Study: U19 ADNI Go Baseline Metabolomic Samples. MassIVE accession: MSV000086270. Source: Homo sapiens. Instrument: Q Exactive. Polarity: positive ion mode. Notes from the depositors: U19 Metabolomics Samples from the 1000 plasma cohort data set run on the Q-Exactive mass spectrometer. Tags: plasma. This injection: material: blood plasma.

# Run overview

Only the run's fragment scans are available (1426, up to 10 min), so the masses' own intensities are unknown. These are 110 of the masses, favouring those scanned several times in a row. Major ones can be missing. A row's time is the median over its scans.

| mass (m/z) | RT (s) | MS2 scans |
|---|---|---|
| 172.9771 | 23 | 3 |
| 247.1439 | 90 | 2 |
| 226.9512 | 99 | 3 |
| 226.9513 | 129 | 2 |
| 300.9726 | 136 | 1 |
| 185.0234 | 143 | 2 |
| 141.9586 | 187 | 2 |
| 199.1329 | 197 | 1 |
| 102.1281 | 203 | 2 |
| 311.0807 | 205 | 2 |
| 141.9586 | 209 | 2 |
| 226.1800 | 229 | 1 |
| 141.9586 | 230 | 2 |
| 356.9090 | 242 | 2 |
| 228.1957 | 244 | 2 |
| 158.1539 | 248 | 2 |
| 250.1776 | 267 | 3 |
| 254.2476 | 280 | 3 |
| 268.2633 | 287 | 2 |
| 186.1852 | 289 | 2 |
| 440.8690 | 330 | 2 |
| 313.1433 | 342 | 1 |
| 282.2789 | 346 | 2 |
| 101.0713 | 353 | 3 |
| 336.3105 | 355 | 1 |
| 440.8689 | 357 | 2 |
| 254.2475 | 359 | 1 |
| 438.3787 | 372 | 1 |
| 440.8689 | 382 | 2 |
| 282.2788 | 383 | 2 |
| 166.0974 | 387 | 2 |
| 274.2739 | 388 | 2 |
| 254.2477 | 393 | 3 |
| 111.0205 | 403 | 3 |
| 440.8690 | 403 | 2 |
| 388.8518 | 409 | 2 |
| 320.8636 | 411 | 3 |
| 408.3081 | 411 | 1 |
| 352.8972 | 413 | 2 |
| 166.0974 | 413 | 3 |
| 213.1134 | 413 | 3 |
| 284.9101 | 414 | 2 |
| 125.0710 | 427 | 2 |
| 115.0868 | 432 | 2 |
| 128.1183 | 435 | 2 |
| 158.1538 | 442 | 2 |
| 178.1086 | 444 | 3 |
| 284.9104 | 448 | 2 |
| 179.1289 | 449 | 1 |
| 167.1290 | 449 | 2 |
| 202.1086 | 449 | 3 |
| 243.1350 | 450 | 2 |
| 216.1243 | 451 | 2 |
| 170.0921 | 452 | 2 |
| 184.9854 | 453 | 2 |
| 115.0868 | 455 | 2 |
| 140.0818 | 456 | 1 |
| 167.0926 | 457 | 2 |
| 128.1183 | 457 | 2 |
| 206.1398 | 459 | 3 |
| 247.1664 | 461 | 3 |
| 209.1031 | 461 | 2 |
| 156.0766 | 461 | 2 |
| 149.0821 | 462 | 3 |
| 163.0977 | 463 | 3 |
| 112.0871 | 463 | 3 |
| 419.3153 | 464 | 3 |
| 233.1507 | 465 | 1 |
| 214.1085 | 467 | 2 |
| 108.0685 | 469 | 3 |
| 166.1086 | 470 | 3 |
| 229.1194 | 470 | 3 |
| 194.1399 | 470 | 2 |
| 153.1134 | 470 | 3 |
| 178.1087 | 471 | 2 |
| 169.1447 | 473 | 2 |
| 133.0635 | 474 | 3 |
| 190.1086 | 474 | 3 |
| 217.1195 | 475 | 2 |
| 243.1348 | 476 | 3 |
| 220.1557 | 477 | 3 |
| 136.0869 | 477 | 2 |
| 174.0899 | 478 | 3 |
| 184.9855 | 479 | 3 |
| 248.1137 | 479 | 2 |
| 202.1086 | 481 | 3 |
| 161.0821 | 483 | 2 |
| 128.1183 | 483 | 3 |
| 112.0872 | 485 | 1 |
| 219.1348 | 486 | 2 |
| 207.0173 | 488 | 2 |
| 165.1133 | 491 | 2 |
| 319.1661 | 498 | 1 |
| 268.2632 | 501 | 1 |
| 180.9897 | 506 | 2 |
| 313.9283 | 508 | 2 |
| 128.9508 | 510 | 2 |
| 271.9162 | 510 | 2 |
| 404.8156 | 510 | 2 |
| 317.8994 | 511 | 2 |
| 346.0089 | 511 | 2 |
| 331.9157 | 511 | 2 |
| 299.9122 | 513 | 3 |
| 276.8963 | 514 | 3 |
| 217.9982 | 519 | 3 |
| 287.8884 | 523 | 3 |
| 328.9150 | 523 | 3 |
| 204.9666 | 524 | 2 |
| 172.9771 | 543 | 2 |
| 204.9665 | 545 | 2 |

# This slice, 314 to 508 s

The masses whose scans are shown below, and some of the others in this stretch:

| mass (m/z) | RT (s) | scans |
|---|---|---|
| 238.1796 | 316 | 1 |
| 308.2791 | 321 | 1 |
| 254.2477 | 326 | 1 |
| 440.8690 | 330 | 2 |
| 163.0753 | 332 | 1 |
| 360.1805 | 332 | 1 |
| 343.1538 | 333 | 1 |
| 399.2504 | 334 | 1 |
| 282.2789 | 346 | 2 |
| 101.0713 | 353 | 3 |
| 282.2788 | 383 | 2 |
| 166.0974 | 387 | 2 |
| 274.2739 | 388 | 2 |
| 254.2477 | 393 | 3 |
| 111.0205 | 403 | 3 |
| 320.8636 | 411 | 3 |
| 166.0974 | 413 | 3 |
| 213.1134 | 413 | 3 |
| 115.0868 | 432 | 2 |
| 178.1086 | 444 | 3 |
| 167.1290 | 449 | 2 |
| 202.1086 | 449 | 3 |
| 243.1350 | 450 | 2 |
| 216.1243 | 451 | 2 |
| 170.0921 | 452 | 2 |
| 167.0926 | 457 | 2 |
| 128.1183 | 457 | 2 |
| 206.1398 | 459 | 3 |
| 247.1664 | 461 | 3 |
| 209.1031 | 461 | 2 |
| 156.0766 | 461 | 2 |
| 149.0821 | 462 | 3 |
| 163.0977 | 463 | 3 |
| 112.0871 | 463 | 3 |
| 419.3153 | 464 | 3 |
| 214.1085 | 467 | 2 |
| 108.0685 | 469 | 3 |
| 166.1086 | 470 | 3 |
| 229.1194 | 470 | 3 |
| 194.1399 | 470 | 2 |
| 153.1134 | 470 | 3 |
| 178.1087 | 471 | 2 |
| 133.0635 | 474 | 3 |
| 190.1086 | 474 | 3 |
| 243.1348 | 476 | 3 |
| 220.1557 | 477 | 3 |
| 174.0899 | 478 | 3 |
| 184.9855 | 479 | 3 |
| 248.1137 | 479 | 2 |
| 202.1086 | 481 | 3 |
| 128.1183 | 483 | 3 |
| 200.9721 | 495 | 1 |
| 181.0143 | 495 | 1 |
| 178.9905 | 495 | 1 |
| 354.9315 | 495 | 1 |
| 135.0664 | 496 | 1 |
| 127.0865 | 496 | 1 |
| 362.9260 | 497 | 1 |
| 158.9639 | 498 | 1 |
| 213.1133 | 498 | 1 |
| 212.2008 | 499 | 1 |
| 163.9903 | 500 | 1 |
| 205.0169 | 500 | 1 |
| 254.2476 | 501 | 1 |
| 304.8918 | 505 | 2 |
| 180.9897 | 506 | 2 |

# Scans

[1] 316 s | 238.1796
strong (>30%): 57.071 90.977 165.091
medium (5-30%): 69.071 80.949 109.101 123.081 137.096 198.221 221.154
Ion C14H24NO2+, likely [M+NH4]+ of C14H20O2; structure open. Estimated probability 0.94.
Peaks: 57.071: C4H9+ loss of C10H15NO2 | 69.071: C5H9+ loss of C9H15NO2 | 109.101: C8H13+ loss of C6H11NO2 | 123.081: C8H11O+ loss of C6H13NO | 137.096: C9H13O+ loss of C5H11NO | 165.091: C10H13O2+ loss of C4H11N | 221.154: C14H21O2+ loss of NH3
Structure candidates for C14H20O2 [M+NH4]+, most likely first: 2,2,5,7,8-Pentamethyl-6-chromanol, Cc1c(C)c2c(c(C)c1O)CCC(C)(C)O2 0.35 | 2,6-Di-tert-butyl-1,4-benzoquinone, CC(C)(C)C1=CC(=O)C=C(C(C)(C)C)C1=O 0.15 | CC(C)(C)C1=CC(=O)C(C(C)(C)C)=CC1=O 0.09 | 3,5-Di-tert-butyl-o-benzoquinone, CC(C)(C)C1=CC(=O)C(=O)C(C(C)(C)C)=C1 0.04 | not listed 0.37

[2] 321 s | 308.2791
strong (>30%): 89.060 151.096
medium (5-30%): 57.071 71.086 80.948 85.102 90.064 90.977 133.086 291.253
Ion C16H38NO4+, likely [M+NH4]+ of C16H34O4; structure open. Estimated probability 0.98. Class: Organooxygen compounds.
Peaks: 57.071: C4H9+ | 71.086: C5H11+ | 85.102: C6H13+ | 151.096: C6H15O4+ loss of C10H23N | 291.253: C16H35O4+ loss of NH3
Structure candidates for C16H34O4 [M+NH4]+, most likely first: 2-[2-(2-decoxyethoxy)ethoxy]ethanol, CCCCCCCCCCOCCOCCOCCO 0.49 | 2-[2-[2-(8-methylnonoxy)ethoxy]ethoxy]ethanol, CC(C)CCCCCCCOCCOCCOCCO 0.14 | 2-[2-[2-(3-methylnonoxy)ethoxy]ethoxy]ethanol, CCCCCCC(C)CCOCCOCCOCCO 0.06 | 2-[2-[2-(7-methylnonoxy)ethoxy]ethoxy]ethanol, CCC(C)CCCCCCOCCOCCOCCO 0.04 | not listed 0.27

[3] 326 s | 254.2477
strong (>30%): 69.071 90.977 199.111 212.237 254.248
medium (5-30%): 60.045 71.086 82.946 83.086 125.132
The ion is C16H32NO+. Estimated probability 0.99.
Peaks: 60.045: C2H6NO+ loss of C14H26 | 69.071: C5H9+ loss of C11H23NO | 71.086: C5H11+ loss of C11H21NO | 83.086: C6H11+ loss of C10H21NO | 125.132: C9H17+ loss of C7H15NO | 212.237: C14H30N+ loss of C2H2O | 254.248: C16H32NO+ (precursor)

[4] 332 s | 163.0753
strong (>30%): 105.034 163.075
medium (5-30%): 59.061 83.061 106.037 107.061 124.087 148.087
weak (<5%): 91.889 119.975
The ion is C10H11O2+. Possibly formed in the source. Estimated probability 0.99.
Peaks: 105.034: C7H5O+ loss of C3H6O | 163.075: C10H11O2+ (precursor)

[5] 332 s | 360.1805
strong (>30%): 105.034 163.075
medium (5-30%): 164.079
Tentatively Di(propylene glycol) dibenzoate, CC(COCC(C)OC(=O)c1ccccc1)OC(=O)c1ccccc1 (C20H22O5, [M+NH4]+). Estimated probability 0.63. Class: Benzene and substituted derivatives.
Peaks: 105.034: C7H5O+ | 163.075: C10H11O2+ loss of C10H15NO3
Structure candidates for C20H22O5 [M+NH4]+, most likely first: Di(propylene glycol) dibenzoate, CC(COCC(C)OC(=O)c1ccccc1)OC(=O)c1ccccc1 0.63 | 2-(2-benzoyloxypropoxy)propyl benzoate, CC(COC(=O)c1ccccc1)OCC(C)OC(=O)c1ccccc1 0.14 | 2-(1-benzoyloxypropan-2-yloxy)propyl benzoate, CC(COC(=O)c1ccccc1)OC(C)COC(=O)c1ccccc1 0.06 | 3-(3-benzoyloxypropoxy)propyl benzoate, O=C(OCCCOCCCOC(=O)c1ccccc1)c1ccccc1 0.04 | not listed 0.13

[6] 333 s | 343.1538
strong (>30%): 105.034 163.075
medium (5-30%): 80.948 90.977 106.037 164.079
Appears at about the same time as scan 5, and the two masses fit one molecule, C20H22O5, as [M+NH4]+ there and [M+H]+ here. That would make the ion C20H23O5+.
Peaks: 105.034: C7H5O+ | 163.075: C10H11O2+ loss of C10H12O3

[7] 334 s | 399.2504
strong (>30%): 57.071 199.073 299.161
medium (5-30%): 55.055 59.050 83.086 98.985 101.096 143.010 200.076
C18H39O7P, seen as [M+H]+; assigned to Tri(butoxyethyl)phosphate, CCCCOCCOP(=O)(OCCOCCCC)OCCOCCCC. Estimated probability 0.96. Class: Organic phosphoric acids and derivatives.
Peaks: 55.055: C4H7+ | 57.071: C4H9+ from *CCCC | 59.050: C3H7O+ | 83.086: C6H11+ | 98.985: H4O4P+ | 101.096: C6H13O+ from *CCOCCCC | 143.010: C2H8O5P+ | 199.073: C6H16O5P+ | 299.161: C12H28O6P+ from *OP(=O)(OCCOCCCC)OCCOCCCC
Structure candidates for C18H39O7P [M+H]+, most likely first: Tri(butoxyethyl)phosphate, CCCCOCCOP(=O)(OCCOCCCC)OCCOCCCC 0.96 | not listed 0.04

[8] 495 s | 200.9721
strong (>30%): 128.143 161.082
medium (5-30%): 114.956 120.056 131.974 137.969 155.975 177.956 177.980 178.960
Reads as inorganic or metal-containing ion. A better scan would help confirm this. Estimated probability 0.78.

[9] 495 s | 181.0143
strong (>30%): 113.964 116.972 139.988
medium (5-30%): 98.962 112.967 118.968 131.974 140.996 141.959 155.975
Reads as inorganic or metal-containing ion. Estimated probability 0.80.

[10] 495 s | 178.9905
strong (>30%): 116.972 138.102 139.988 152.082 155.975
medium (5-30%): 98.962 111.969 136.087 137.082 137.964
Reads as inorganic or metal-containing ion. A better scan would help confirm this. Estimated probability 0.78.

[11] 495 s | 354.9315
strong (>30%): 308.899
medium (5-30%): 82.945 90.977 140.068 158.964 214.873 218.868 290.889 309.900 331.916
Reads as inorganic or metal-containing ion. Estimated probability 0.80.

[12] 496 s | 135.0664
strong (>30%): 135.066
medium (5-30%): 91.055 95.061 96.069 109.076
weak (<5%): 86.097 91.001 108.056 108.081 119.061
Ion formula probably C6H7N4+.

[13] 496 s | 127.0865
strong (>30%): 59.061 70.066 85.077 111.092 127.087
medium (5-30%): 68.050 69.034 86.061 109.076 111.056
Ion C6H11N2O+, likely [M+H]+ of C6H10N2O; structure open. Estimated probability 0.85.
Peaks: 59.061: C2H7N2+ loss of C4H4O | 68.050: C4H6N+ loss of C2H5NO | 69.034: C4H5O+ loss of C2H6N2 | 70.066: C4H8N+ loss of C2H3NO | 85.077: C4H9N2+ loss of C2H2O | 86.061: C4H8NO+ loss of C2H3N | 109.076: C6H9N2+ loss of H2O | 111.056: C5H7N2O+ loss of CH4 | 127.087: C6H11N2O+ (precursor)

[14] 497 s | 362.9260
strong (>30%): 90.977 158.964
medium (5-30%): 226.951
Reads as salt cluster ion. Estimated probability 0.94.

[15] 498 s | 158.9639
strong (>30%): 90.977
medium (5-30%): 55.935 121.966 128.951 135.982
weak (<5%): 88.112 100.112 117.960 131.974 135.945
Reads as salt cluster ion. Estimated probability 0.80.

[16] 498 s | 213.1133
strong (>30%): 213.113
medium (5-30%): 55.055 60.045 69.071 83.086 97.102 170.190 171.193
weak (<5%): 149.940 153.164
Ion formula probably C12H13N4+. Another ion of the same compound would help confirm this.

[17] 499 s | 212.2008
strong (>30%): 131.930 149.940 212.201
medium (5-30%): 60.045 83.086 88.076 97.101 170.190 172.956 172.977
Ion formula probably C13H26NO+. Some main peaks are unassigned, so the spectrum may be mixed.

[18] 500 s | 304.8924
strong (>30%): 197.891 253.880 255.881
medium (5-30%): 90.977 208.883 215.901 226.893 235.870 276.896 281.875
Reads as inorganic or metal-containing ion. Estimated probability 0.80.

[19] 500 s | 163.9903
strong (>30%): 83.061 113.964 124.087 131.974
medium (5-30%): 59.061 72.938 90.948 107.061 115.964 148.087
Reads as inorganic or metal-containing ion. Estimated probability 0.80.

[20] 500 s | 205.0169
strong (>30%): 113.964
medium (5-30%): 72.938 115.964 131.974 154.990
Reads as inorganic or metal-containing ion. Estimated probability 0.80.

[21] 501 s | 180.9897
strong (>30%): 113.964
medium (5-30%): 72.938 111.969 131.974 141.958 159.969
Reads as inorganic or metal-containing ion. Estimated probability 0.80.

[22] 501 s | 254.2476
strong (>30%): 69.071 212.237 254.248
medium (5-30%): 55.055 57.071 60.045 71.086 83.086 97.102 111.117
Ion C16H32NO+, likely [M+H]+ of C16H31NO; structure open. Estimated probability 0.82.
Peaks: 55.055: C4H7+ loss of C12H25NO | 57.071: C4H9+ loss of C12H23NO | 60.045: C2H6NO+ loss of C14H26 | 69.071: C5H9+ loss of C11H23NO | 71.086: C5H11+ loss of C11H21NO | 83.086: C6H11+ loss of C10H21NO | 97.102: C7H13+ loss of C9H19NO | 111.117: C8H15+ loss of C8H17NO | 212.237: C14H30N+ loss of C2H2O | 254.248: C16H32NO+ (precursor)

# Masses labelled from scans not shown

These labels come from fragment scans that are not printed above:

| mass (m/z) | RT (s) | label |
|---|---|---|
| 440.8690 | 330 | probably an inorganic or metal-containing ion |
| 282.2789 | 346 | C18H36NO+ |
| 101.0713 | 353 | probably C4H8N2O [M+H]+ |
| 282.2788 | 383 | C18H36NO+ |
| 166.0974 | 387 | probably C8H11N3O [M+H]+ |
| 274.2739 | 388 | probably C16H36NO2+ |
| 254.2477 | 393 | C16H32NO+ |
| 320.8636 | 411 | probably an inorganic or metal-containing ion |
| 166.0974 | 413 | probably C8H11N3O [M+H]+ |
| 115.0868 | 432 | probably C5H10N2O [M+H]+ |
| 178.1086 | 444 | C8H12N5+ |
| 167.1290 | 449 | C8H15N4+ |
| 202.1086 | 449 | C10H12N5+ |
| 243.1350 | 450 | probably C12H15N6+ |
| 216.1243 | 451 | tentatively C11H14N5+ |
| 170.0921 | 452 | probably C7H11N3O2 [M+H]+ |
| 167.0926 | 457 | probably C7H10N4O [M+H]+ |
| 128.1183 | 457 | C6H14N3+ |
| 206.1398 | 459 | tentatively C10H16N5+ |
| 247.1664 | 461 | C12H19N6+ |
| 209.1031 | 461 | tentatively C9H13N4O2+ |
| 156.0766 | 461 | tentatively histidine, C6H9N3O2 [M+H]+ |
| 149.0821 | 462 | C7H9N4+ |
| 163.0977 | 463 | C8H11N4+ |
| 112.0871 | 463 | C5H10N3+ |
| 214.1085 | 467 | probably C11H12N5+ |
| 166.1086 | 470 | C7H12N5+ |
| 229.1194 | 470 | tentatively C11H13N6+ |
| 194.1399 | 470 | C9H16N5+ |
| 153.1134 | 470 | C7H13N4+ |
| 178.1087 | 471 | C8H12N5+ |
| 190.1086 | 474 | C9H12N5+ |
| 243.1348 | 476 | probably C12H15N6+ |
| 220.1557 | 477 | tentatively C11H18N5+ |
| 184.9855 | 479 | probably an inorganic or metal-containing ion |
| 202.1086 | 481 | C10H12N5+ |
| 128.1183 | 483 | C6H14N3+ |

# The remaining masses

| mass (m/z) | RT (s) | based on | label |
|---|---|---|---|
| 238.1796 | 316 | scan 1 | probably C14H20O2 [M+NH4]+ |
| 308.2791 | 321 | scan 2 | probably C16H34O4 [M+NH4]+ |
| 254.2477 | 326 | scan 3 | C16H32NO+ |
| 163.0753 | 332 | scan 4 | C10H11O2+ |
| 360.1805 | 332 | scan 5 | tentatively Di(propylene glycol) dibenzoate, C20H22O5 [M+NH4]+, usually a lab contaminant |
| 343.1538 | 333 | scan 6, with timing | probably [M+H]+ of the molecule that gives 360.1805 (tentatively Di(propylene glycol) dibenzoate), usually a lab contaminant |
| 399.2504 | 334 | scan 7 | Tri(butoxyethyl)phosphate, C18H39O7P [M+H]+, usually a lab contaminant |
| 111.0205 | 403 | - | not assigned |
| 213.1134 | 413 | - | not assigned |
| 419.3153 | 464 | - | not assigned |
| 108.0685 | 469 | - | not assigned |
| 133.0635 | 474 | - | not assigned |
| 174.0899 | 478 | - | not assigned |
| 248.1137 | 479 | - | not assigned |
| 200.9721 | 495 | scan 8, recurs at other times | probably an inorganic or metal-containing ion (perhaps background, or a peak's tail) |
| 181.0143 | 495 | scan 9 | probably an inorganic or metal-containing ion |
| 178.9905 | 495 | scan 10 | probably an inorganic or metal-containing ion |
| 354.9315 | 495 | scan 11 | probably an inorganic or metal-containing ion |
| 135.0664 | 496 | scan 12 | tentatively C6H7N4+ |
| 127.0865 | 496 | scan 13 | probably C6H10N2O [M+H]+ |
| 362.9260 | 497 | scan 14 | probably a salt cluster ion |
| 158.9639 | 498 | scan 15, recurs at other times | probably a salt cluster ion (perhaps background, or a peak's tail) |
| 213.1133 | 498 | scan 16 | tentatively C12H13N4+ |
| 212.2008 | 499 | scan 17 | tentatively C13H26NO+ (the spectrum may be mixed) |
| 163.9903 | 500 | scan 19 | probably an inorganic or metal-containing ion |
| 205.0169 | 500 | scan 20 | probably an inorganic or metal-containing ion |
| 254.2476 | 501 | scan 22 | probably C16H31NO [M+H]+ |
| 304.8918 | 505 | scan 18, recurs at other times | probably an inorganic or metal-containing ion (perhaps background, or a peak's tail) |
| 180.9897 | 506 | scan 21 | probably an inorganic or metal-containing ion |

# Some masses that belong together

- At 332 s, 2 masses probably come from one molecule, tentatively Di(propylene glycol) dibenzoate (C20H22O5), usually a lab contaminant: 360.1805 [M+NH4]+ and 343.1538 [M+H]+.